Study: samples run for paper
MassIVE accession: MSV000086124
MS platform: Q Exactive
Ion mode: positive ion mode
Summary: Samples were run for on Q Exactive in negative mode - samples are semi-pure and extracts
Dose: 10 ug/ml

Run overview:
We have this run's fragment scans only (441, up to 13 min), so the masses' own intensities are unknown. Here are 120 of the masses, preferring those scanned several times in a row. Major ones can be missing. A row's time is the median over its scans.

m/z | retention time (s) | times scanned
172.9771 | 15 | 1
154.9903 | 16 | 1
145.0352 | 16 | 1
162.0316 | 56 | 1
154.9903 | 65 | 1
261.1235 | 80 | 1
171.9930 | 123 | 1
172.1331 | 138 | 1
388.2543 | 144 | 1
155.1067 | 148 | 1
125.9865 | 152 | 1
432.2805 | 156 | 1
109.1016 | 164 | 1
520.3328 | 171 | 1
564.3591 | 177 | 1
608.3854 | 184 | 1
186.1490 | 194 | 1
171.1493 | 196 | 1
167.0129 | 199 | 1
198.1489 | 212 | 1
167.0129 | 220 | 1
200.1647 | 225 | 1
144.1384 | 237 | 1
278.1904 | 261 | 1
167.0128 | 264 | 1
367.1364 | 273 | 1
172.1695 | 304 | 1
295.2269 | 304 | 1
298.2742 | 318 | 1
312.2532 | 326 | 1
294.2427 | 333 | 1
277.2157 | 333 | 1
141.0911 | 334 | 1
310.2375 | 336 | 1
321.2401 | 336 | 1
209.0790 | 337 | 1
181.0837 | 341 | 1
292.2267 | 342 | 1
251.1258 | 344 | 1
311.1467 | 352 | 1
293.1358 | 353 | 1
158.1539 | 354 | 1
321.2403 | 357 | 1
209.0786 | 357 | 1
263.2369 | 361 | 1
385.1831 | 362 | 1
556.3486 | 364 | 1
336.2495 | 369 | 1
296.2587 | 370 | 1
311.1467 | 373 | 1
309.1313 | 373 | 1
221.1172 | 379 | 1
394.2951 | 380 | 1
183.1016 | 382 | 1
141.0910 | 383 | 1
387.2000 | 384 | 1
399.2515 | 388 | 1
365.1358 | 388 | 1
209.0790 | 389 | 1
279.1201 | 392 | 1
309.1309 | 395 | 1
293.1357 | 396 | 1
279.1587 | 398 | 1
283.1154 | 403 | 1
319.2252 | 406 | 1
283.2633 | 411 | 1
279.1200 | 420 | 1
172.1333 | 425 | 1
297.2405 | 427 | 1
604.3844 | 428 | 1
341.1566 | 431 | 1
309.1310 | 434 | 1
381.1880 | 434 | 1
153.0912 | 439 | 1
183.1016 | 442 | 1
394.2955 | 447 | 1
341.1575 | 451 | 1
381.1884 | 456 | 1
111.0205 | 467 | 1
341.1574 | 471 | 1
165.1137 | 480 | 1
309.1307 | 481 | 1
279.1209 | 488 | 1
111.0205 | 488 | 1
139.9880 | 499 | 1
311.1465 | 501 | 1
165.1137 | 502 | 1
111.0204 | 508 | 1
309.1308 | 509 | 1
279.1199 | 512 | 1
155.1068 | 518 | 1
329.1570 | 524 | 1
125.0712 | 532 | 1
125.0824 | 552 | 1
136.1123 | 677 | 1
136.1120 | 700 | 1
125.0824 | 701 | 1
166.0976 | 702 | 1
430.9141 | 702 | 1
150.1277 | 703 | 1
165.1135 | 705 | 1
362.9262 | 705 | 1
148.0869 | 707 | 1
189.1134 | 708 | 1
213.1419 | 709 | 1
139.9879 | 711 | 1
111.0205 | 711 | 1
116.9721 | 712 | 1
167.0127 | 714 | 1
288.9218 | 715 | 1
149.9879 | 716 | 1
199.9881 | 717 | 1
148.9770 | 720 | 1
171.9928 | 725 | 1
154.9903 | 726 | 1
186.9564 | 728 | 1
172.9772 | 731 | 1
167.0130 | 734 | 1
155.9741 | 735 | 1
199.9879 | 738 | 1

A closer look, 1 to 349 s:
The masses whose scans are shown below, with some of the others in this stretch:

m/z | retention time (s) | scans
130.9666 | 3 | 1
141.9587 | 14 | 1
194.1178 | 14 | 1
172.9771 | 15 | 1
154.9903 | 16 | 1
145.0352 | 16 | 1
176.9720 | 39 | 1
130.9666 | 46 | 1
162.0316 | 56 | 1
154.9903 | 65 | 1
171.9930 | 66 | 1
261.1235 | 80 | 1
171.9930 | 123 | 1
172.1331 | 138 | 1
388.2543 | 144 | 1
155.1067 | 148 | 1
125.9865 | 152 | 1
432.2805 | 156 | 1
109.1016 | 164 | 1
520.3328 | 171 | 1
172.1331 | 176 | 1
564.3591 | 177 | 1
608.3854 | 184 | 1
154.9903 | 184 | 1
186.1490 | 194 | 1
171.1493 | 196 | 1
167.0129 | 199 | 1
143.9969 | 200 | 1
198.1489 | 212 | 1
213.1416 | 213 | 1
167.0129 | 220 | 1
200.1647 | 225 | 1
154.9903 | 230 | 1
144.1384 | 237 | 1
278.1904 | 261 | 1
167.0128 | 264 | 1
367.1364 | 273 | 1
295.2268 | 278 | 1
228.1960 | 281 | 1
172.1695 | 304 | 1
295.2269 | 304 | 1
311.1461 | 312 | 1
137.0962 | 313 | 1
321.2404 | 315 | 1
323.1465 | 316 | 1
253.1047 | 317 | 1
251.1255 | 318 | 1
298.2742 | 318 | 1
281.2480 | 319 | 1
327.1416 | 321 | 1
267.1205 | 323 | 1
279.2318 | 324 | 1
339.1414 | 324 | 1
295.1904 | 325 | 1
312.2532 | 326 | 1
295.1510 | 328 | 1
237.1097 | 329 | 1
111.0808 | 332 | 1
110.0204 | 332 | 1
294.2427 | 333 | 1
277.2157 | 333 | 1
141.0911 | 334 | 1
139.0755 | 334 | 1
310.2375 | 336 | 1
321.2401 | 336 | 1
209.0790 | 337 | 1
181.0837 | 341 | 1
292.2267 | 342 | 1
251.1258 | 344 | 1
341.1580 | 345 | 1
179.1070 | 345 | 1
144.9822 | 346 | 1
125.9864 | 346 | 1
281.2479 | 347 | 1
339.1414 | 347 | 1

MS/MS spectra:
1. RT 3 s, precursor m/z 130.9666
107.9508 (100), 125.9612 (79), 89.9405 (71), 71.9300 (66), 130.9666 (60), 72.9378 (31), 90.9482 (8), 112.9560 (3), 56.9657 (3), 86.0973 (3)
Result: Likely inorganic or metal-containing ion. Estimated probability 0.80.

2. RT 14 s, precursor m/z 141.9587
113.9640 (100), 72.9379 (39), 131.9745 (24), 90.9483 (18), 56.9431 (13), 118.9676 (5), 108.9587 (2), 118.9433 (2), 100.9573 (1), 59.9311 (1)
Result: Likely inorganic or metal-containing ion. Estimated probability 0.80.

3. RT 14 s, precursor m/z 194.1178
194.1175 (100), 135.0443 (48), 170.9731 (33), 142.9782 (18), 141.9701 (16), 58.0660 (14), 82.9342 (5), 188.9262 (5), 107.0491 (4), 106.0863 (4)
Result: Tentative composition C11H16NO2+. This ion alone may not settle the call.

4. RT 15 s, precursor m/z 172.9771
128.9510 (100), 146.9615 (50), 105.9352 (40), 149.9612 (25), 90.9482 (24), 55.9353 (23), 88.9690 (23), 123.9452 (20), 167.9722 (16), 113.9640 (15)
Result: Likely inorganic or metal-containing ion. Estimated probability 0.80.

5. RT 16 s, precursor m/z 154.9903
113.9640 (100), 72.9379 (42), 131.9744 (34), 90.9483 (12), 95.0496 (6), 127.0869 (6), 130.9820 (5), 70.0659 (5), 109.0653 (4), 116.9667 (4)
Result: Likely inorganic or metal-containing ion. Estimated probability 0.80.

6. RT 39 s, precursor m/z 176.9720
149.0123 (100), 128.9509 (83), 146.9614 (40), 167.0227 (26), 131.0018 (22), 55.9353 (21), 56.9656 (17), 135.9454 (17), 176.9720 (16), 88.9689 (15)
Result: Likely inorganic or metal-containing ion. Estimated probability 0.80.

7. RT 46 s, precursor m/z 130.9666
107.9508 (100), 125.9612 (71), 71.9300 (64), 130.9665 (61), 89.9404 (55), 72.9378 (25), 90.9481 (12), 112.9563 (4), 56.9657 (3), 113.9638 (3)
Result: Likely inorganic or metal-containing ion. Estimated probability 0.80.

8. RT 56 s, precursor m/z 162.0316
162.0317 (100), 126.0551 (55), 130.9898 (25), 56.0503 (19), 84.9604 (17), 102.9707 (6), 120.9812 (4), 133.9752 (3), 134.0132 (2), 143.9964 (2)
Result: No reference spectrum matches. Ranked ion formulas (unconfirmed): C6H9ClNO2+, score 0.38. Precursor loses CH5N to 130.9898, HCl to 126.0551. Fragments with one fitting formula: 56.0503 C3H6N+.

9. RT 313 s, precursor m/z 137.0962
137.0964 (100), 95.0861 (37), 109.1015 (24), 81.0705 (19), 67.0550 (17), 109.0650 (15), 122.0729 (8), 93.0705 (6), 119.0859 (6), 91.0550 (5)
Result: Ion formula C9H13O+; adduct and structure open. Estimated probability 1.00.
Peaks: m/z 137.0964 C9H13O+ precursor; m/z 122.0729 C8H10O+•; m/z 119.0859 C9H11+; m/z 109.1015 C8H13+; m/z 109.0650 C7H9O+; m/z 95.0861 C7H11+; m/z 93.0705 C7H9+; m/z 91.0550 C7H7+; m/z 81.0705 C6H9+; m/z 67.0550 C5H7+

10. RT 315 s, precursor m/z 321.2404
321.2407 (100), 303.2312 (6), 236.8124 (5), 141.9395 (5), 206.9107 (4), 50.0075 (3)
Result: Tentative composition C18H34NaO3+.

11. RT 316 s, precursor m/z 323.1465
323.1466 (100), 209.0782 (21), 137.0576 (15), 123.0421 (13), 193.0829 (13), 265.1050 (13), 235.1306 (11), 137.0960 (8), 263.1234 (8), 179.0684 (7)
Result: Ion C15H24NaO6+, likely [M+Na]+ of C15H24O6; structure open. Estimated probability 0.83.
Peaks: m/z 323.1466 C15H24NaO6+ precursor; m/z 265.1050 C12H18NaO5+; m/z 235.1306 C12H20NaO3+; m/z 179.0684 C8H12NaO3+; m/z 137.0960 C9H13O+; m/z 137.0576 C6H10NaO2+; m/z 123.0421 C5H8NaO2+

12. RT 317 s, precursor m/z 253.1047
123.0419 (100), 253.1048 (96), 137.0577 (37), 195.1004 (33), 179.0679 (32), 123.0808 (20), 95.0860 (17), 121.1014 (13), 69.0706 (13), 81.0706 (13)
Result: Ion C11H18NaO5+, likely [M+Na]+ of C11H18O5; structure open. Estimated probability 0.78.
Peaks: m/z 253.1048 C11H18NaO5+ precursor; m/z 195.1004 C9H16NaO3+; m/z 179.0679 C8H12NaO3+; m/z 137.0577 C6H10NaO2+; m/z 123.0808 C8H11O+; m/z 123.0419 C5H8NaO2+; m/z 121.1014 C9H13+; m/z 95.0860 C7H11+; m/z 81.0706 C6H9+; m/z 69.0706 C5H9+

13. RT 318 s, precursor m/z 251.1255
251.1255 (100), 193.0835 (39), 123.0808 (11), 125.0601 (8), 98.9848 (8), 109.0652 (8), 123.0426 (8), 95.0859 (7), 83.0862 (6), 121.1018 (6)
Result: Tentative composition C12H20NaO4+. Estimated probability 0.76.
Peaks: m/z 251.1255 C12H20NaO4+ precursor; m/z 193.0835 C9H14NaO3+; m/z 125.0601 C7H9O2+; m/z 123.0808 C8H11O+; m/z 123.0426 C5H8NaO2+; m/z 121.1018 C9H13+; m/z 109.0652 C7H9O+; m/z 95.0859 C7H11+; m/z 83.0862 C6H11+

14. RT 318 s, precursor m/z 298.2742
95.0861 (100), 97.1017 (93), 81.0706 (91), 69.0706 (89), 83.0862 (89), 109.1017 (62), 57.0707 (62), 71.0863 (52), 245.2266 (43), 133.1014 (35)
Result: Ion formula C18H36NO2+; adduct and structure open. Estimated probability 1.00.
Peaks: m/z 245.2266 C18H29+; m/z 133.1014 C10H13+; m/z 109.1017 C8H13+; m/z 97.1017 C7H13+; m/z 95.0861 C7H11+; m/z 83.0862 C6H11+; m/z 81.0706 C6H9+; m/z 71.0863 C5H11+; m/z 69.0706 C5H9+; m/z 57.0707 C4H9+

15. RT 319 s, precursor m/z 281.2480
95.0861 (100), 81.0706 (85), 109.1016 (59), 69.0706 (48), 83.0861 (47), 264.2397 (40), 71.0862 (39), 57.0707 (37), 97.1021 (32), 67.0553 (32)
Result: Ion formula C18H33O2+; adduct and structure open. Estimated probability 1.00.
Peaks: m/z 109.1016 C8H13+; m/z 97.1021 C7H13+; m/z 95.0861 C7H11+; m/z 83.0861 C6H11+; m/z 81.0706 C6H9+; m/z 71.0862 C5H11+; m/z 69.0706 C5H9+; m/z 67.0553 C5H7+; m/z 57.0707 C4H9+

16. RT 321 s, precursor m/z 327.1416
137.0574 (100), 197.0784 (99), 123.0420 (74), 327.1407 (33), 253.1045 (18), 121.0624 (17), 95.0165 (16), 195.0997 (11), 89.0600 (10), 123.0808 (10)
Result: Ion C14H24NaO7+, likely [M+Na]+ of C14H24O7; structure open. Estimated probability 0.85.
Peaks: m/z 327.1407 C14H24NaO7+ precursor; m/z 253.1045 C11H18NaO5+; m/z 197.0784 C8H14NaO4+; m/z 195.0997 C9H16NaO3+; m/z 137.0574 C6H10NaO2+; m/z 123.0808 C8H11O+; m/z 123.0420 C5H8NaO2+; m/z 121.0624 C6H10NaO+; m/z 89.0600 C4H9O2+

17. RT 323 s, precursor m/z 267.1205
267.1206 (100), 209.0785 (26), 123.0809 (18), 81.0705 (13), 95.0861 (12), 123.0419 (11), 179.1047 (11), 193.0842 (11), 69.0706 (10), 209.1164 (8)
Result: Ion C12H20NaO5+, likely [M+Na]+ of C12H20O5; structure open. Estimated probability 0.80.
Peaks: m/z 267.1206 C12H20NaO5+ precursor; m/z 209.1164 C10H18NaO3+; m/z 209.0785 C9H14NaO4+; m/z 193.0842 C9H14NaO3+; m/z 179.1047 C9H16NaO2+; m/z 123.0809 C8H11O+; m/z 123.0419 C5H8NaO2+; m/z 95.0861 C7H11+; m/z 81.0705 C6H9+; m/z 69.0706 C5H9+

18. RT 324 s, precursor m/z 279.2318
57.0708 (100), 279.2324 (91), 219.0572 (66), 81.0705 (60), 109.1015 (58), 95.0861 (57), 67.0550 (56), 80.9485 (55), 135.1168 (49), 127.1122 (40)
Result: Ion formula C18H31O2+; adduct and structure open. Estimated probability 1.00.
Peaks: m/z 279.2324 C18H31O2+ precursor; m/z 135.1168 C10H15+; m/z 127.1122 C8H15O+; m/z 109.1015 C8H13+; m/z 95.0861 C7H11+; m/z 81.0705 C6H9+; m/z 67.0550 C5H7+; m/z 57.0708 C4H9+

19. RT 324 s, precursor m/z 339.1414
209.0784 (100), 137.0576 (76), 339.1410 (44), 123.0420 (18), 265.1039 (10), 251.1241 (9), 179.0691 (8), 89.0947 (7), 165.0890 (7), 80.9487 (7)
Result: Ion C15H24NaO7+, likely [M+Na]+ of C15H24O7; structure open. Estimated probability 0.90.
Peaks: m/z 339.1410 C15H24NaO7+ precursor; m/z 209.0784 C9H14NaO4+; m/z 179.0691 C8H12NaO3+; m/z 165.0890 C8H14NaO2+; m/z 137.0576 C6H10NaO2+; m/z 123.0420 C5H8NaO2+

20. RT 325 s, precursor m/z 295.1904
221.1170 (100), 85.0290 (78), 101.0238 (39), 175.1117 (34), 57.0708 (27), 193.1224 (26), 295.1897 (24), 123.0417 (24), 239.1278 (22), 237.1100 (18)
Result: Ion C17H27O4+, likely [M+H]+ of C17H26O4; structure open. Estimated probability 0.86.
Peaks: m/z 295.1897 C17H27O4+ precursor; m/z 239.1278 C13H19O4+; m/z 193.1224 C12H17O2+; m/z 175.1117 C12H15O+; m/z 101.0238 C4H5O3+; m/z 85.0290 C4H5O2+; m/z 57.0708 C4H9+

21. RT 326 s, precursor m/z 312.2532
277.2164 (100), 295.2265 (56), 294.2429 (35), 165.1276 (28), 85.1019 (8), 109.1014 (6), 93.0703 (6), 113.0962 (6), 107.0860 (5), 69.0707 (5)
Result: Ion formula C18H34NO3+; adduct and structure open. Estimated probability 1.00.
Peaks: m/z 294.2429 C18H32NO2+; m/z 277.2164 C18H29O2+; m/z 165.1276 C11H17O+; m/z 113.0962 C7H13O+; m/z 109.1014 C8H13+; m/z 107.0860 C8H11+; m/z 93.0703 C7H9+; m/z 85.1019 C6H13+; m/z 69.0707 C5H9+

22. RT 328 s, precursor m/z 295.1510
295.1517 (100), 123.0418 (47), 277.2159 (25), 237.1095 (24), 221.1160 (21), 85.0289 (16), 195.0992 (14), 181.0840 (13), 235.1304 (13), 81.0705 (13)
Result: Tentative composition C14H24NaO5+. The call may need more than this one scan. Estimated probability 0.61.
Peaks: m/z 295.1517 C14H24NaO5+ precursor; m/z 235.1304 C12H20NaO3+; m/z 221.1160 C11H18NaO3+; m/z 195.0992 C9H16NaO3+; m/z 181.0840 C8H14NaO3+; m/z 123.0418 C5H8NaO2+; m/z 85.0289 C4H5O2+; m/z 81.0705 C6H9+
Structure candidates for C14H24O5 [M+Na]+, most likely first: CC(=O)OC1CC(C(C)(C)O)C(OC(C)=O)CC1C, p=0.17; CC(=O)OCC(C)C1OCC(OC(C)=O)C(C)C1C, p=0.03; CCC1(C(C)C)OC(OC(C)=O)C(OC(C)=O)C1C, p=0.03; not listed, p=0.77

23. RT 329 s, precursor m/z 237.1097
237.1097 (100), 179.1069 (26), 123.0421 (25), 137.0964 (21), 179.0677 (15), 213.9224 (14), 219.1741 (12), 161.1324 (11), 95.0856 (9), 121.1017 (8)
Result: Ion C11H18NaO4+, likely [M+Na]+ of C11H18O4; structure open. Estimated probability 0.81.
Peaks: m/z 237.1097 C11H18NaO4+ precursor; m/z 179.1069 C11H15O2+; m/z 179.0677 C8H12NaO3+; m/z 137.0964 C9H13O+; m/z 123.0421 C5H8NaO2+; m/z 121.1017 C9H13+; m/z 95.0856 C7H11+

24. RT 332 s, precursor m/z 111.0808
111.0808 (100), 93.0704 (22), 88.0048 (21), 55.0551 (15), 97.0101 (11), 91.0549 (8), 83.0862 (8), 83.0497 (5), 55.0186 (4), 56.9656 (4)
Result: Ion C7H11O+, likely [M+H]+ of C7H10O; structure open. Estimated probability 0.83.
Peaks: m/z 111.0808 C7H11O+ precursor; m/z 93.0704 C7H9+; m/z 83.0862 C6H11+; m/z 83.0497 C5H7O+; m/z 55.0551 C4H7+; m/z 55.0186 C3H3O+
Structure candidates for C7H10O [M+H]+, most likely first: 3-cyclohexene-1-carboxaldehyde, O=CC1CC=CCC1, p=0.10; not listed, p=0.90

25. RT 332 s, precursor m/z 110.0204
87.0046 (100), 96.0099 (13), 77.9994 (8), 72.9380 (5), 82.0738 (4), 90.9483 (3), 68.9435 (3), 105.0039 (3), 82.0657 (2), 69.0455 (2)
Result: Likely inorganic or metal-containing ion. Estimated probability 0.92.

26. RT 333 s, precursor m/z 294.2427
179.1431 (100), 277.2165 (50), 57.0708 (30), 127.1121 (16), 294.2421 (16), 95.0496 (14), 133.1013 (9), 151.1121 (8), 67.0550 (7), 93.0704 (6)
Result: Ion formula C18H32NO2+; adduct and structure open. Estimated probability 0.99.
Peaks: m/z 294.2421 C18H32NO2+ precursor; m/z 277.2165 C18H29O2+; m/z 179.1431 C12H19O+; m/z 151.1121 C10H15O+; m/z 133.1013 C10H13+; m/z 127.1121 C8H15O+; m/z 95.0496 C6H7O+; m/z 93.0704 C7H9+; m/z 67.0550 C5H7+; m/z 57.0708 C4H9+

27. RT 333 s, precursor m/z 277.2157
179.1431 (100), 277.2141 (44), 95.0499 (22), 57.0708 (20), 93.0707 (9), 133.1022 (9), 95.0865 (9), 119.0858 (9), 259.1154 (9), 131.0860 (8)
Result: Tentative composition C18H29O2+. Estimated probability 0.86.
Peaks: m/z 277.2141 C18H29O2+ precursor; m/z 179.1431 C12H19O+; m/z 133.1022 C10H13+; m/z 131.0860 C10H11+; m/z 119.0858 C9H11+; m/z 95.0865 C7H11+; m/z 95.0499 C6H7O+; m/z 93.0707 C7H9+; m/z 57.0708 C4H9+
Structure candidates for C18H28O2 [M+H]+, most likely first: CC(=O)OCC1CCC(C)(C)C23CC4CC2C13C4(C)C, p=0.13; 6,10,14-trimethylpentadeca-5,9,13-triene-2,12-dione, CC(=O)CCC=C(C)CCC=C(C)CC(=O)C=C(C)C, p=0.03; not listed, p=0.84

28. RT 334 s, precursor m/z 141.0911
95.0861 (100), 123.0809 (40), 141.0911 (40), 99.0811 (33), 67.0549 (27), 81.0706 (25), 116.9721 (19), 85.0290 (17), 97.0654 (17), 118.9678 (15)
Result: Ion C8H13O2+, likely [M+H]+ of C8H12O2; structure open. Estimated probability 0.83.
Peaks: m/z 141.0911 C8H13O2+ precursor; m/z 123.0809 C8H11O+; m/z 99.0811 C6H11O+; m/z 97.0654 C6H9O+; m/z 95.0861 C7H11+; m/z 85.0290 C4H5O2+; m/z 81.0706 C6H9+; m/z 67.0549 C5H7+

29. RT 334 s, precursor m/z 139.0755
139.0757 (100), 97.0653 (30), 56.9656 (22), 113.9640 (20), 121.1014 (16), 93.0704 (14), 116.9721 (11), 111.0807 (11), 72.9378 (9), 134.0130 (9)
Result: Ion formula C8H11O2+; adduct and structure open.

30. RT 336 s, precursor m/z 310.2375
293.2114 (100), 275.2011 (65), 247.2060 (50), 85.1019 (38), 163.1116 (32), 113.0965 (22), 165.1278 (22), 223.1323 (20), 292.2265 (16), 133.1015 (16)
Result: Ion formula C18H32NO3+; adduct and structure open. Estimated probability 0.99.
Peaks: m/z 293.2114 C18H29O3+; m/z 275.2011 C18H27O2+; m/z 247.2060 C17H27O+; m/z 165.1278 C11H17O+; m/z 163.1116 C11H15O+; m/z 133.1015 C10H13+; m/z 113.0965 C7H13O+; m/z 85.1019 C6H13+

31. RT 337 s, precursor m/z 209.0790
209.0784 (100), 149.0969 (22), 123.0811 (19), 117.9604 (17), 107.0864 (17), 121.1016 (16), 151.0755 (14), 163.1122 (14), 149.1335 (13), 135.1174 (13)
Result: Tentative composition C9H14NaO4+. This ion alone may not settle the call.

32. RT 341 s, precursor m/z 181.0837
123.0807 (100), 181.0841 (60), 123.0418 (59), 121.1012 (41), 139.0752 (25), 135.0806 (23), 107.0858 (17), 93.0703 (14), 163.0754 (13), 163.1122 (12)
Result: Tentative composition C8H14NaO3+. The call may need more than this one scan. Estimated probability 0.72.
Peaks: m/z 181.0841 C8H14NaO3+ precursor; m/z 139.0752 C8H11O2+; m/z 123.0807 C8H11O+; m/z 123.0418 C5H8NaO2+; m/z 107.0858 C8H11+; m/z 93.0703 C7H9+

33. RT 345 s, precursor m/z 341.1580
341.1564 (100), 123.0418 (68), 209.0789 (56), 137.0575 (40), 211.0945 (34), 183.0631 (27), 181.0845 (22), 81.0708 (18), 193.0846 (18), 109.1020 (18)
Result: Ion C15H26NaO7+, likely [M+Na]+ of C15H26O7; structure open. Estimated probability 0.91.
Peaks: m/z 341.1564 C15H26NaO7+ precursor; m/z 211.0945 C9H16NaO4+; m/z 209.0789 C9H14NaO4+; m/z 193.0846 C9H14NaO3+; m/z 183.0631 C7H12NaO4+; m/z 181.0845 C8H14NaO3+; m/z 137.0575 C6H10NaO2+; m/z 123.0418 C5H8NaO2+; m/z 109.1020 C8H13+; m/z 81.0708 C6H9+

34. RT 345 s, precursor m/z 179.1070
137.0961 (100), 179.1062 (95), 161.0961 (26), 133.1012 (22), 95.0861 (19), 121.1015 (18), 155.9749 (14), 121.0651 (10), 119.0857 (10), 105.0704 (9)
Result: Ion formula C11H15O2+; adduct and structure open. Estimated probability 1.00. Likely class: Organooxygen compounds.
Peaks: m/z 179.1062 C11H15O2+ precursor; m/z 161.0961 C11H13O+; m/z 137.0961 C9H13O+; m/z 133.1012 C10H13+; m/z 121.1015 C9H13+; m/z 121.0651 C8H9O+; m/z 119.0857 C9H11+; m/z 105.0704 C8H9+; m/z 95.0861 C7H11+

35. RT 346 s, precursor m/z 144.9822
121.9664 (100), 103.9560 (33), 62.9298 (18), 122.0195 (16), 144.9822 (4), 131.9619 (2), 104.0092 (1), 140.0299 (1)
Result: Likely inorganic or metal-containing ion. Estimated probability 0.80.

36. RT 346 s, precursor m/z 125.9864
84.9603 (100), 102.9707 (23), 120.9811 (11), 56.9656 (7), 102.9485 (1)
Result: Likely calcium adduct ion: CaC3H4NO2+. Estimated probability 0.65.

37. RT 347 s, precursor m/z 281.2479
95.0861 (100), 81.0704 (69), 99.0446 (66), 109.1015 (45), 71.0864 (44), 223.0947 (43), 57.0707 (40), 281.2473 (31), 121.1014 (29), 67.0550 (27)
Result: Ion formula C18H33O2+; adduct and structure open. Estimated probability 1.00.
Peaks: m/z 281.2473 C18H33O2+ precursor; m/z 121.1014 C9H13+; m/z 109.1015 C8H13+; m/z 99.0446 C5H7O2+; m/z 95.0861 C7H11+; m/z 81.0704 C6H9+; m/z 71.0864 C5H11+; m/z 67.0550 C5H7+; m/z 57.0707 C4H9+

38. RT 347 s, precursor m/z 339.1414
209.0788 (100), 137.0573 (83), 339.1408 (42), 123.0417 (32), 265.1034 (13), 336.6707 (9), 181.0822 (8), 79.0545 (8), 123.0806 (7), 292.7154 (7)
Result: Ion C15H24NaO7+, likely [M+Na]+ of C15H24O7; structure open. Estimated probability 0.91.
Peaks: m/z 339.1408 C15H24NaO7+ precursor; m/z 209.0788 C9H14NaO4+; m/z 137.0573 C6H10NaO2+; m/z 123.0806 C8H11O+; m/z 123.0417 C5H8NaO2+; m/z 79.0545 C6H7+

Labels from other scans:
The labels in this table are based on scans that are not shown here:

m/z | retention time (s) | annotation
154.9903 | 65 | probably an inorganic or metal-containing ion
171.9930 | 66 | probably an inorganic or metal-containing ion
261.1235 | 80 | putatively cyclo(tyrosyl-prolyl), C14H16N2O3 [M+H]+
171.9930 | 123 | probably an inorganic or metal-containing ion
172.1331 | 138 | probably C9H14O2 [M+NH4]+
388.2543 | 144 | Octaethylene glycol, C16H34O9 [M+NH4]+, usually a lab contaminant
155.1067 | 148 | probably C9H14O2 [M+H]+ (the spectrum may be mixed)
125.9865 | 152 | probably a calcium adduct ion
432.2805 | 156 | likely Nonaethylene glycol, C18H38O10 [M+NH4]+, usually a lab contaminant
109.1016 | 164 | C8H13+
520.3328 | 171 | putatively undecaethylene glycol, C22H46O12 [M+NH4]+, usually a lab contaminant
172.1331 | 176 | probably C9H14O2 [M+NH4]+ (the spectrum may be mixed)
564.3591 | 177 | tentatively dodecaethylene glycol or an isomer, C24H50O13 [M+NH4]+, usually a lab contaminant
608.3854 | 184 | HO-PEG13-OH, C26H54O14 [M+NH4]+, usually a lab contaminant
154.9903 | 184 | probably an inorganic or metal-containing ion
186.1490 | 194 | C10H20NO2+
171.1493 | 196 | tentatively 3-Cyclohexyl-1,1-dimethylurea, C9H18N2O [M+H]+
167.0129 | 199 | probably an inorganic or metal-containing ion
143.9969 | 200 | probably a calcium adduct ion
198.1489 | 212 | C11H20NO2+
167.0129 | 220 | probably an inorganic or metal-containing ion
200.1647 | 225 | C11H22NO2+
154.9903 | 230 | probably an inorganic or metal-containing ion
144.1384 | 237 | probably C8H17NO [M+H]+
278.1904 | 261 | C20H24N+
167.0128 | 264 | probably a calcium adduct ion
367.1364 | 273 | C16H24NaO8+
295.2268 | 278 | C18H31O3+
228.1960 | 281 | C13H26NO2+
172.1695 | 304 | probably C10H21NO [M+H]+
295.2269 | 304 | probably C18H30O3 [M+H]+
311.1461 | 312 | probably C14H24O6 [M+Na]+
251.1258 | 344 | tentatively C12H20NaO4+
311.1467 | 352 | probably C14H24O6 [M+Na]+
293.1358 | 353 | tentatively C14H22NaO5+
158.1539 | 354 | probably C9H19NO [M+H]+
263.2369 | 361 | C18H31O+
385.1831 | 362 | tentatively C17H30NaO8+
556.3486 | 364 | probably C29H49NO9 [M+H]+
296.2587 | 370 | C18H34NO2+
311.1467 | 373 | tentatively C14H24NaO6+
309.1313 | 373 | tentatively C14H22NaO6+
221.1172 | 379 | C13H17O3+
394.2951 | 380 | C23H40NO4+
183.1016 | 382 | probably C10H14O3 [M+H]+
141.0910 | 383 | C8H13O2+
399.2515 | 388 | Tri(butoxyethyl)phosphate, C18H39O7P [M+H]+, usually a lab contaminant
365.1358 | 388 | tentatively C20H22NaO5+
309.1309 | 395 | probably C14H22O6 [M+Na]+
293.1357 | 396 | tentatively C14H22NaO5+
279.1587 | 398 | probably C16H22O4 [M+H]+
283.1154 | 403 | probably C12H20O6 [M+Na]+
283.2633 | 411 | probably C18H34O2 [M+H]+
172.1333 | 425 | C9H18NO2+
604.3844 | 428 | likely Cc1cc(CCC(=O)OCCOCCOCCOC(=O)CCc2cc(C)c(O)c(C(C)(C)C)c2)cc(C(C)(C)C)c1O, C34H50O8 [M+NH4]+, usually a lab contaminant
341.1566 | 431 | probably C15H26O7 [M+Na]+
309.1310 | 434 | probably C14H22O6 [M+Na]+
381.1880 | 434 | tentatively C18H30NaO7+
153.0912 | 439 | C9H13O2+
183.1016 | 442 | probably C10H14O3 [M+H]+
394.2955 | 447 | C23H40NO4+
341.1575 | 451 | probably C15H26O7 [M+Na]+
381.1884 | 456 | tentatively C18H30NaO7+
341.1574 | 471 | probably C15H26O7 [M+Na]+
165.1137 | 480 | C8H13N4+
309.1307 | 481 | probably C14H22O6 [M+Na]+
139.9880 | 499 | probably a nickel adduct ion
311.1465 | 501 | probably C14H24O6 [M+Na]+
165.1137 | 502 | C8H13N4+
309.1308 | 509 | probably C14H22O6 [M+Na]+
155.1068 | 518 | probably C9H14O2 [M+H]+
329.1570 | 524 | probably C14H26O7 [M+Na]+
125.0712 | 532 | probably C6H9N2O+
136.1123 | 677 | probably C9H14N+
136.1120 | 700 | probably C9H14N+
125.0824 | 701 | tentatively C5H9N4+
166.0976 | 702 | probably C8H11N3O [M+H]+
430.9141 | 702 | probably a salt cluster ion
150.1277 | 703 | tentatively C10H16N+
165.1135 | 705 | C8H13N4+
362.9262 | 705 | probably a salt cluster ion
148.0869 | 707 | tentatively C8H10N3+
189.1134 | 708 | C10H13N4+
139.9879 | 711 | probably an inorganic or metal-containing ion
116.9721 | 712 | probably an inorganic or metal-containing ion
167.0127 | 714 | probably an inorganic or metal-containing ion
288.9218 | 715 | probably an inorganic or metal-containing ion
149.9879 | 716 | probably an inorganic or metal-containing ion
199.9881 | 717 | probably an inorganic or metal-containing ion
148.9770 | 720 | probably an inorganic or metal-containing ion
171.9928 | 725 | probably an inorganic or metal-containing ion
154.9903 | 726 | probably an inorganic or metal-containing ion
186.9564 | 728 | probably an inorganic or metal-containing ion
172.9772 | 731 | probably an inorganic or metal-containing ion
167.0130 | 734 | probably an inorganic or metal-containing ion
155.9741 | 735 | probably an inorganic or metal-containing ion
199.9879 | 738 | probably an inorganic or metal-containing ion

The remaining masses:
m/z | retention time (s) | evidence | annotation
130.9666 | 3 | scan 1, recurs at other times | probably an inorganic or metal-containing ion (perhaps background, or a peak's tail)
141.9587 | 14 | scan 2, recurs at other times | probably an inorganic or metal-containing ion (perhaps background, or a peak's tail)
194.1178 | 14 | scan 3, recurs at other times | tentatively C11H16NO2+ (perhaps background, or a peak's tail)
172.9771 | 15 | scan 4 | probably an inorganic or metal-containing ion
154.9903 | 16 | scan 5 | probably an inorganic or metal-containing ion
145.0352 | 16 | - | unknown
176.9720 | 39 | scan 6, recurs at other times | probably an inorganic or metal-containing ion (perhaps background, or a peak's tail)
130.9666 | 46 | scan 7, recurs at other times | probably an inorganic or metal-containing ion (perhaps background, or a peak's tail)
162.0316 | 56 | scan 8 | unknown
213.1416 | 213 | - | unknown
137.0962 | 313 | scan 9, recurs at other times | C9H13O+ (perhaps background, or a peak's tail)
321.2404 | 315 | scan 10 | tentatively C18H34NaO3+
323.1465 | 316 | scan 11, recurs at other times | probably C15H24O6 [M+Na]+ (perhaps background, or a peak's tail)
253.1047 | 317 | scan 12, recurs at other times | probably C11H18O5 [M+Na]+ (perhaps background, or a peak's tail)
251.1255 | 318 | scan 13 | tentatively C12H20NaO4+
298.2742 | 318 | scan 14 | C18H36NO2+
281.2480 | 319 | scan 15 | C18H33O2+
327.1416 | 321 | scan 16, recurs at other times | probably C14H24O7 [M+Na]+ (perhaps background, or a peak's tail)
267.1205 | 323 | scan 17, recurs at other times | probably C12H20O5 [M+Na]+ (perhaps background, or a peak's tail)
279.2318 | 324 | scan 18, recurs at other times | C18H31O2+ (perhaps background, or a peak's tail)
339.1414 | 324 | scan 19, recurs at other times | probably C15H24O7 [M+Na]+ (perhaps background, or a peak's tail)
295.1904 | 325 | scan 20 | probably C17H26O4 [M+H]+
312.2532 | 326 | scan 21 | C18H34NO3+
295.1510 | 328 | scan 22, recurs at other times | tentatively C14H24NaO5+ (perhaps background, or a peak's tail)
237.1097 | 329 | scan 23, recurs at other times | probably C11H18O4 [M+Na]+ (perhaps background, or a peak's tail)
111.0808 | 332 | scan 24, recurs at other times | probably C7H10O [M+H]+ (perhaps background, or a peak's tail)
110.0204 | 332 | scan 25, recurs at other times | probably an inorganic or metal-containing ion (perhaps background, or a peak's tail)
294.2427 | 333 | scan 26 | C18H32NO2+
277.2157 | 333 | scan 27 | tentatively C18H29O2+
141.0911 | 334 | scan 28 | probably C8H12O2 [M+H]+
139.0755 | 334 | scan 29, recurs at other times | probably C8H11O2+ (perhaps background, or a peak's tail)
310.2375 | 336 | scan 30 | C18H32NO3+
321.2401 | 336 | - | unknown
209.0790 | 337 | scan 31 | tentatively C9H14NaO4+
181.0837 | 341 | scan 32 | tentatively C8H14NaO3+
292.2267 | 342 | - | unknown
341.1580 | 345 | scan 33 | probably C15H26O7 [M+Na]+
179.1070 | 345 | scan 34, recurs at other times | C11H15O2+ (perhaps background, or a peak's tail)
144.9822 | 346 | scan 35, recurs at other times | probably an inorganic or metal-containing ion (perhaps background, or a peak's tail)
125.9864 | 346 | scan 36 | probably a calcium adduct ion
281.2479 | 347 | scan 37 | C18H33O2+
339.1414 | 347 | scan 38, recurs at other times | probably C15H24O7 [M+Na]+ (perhaps background, or a peak's tail)
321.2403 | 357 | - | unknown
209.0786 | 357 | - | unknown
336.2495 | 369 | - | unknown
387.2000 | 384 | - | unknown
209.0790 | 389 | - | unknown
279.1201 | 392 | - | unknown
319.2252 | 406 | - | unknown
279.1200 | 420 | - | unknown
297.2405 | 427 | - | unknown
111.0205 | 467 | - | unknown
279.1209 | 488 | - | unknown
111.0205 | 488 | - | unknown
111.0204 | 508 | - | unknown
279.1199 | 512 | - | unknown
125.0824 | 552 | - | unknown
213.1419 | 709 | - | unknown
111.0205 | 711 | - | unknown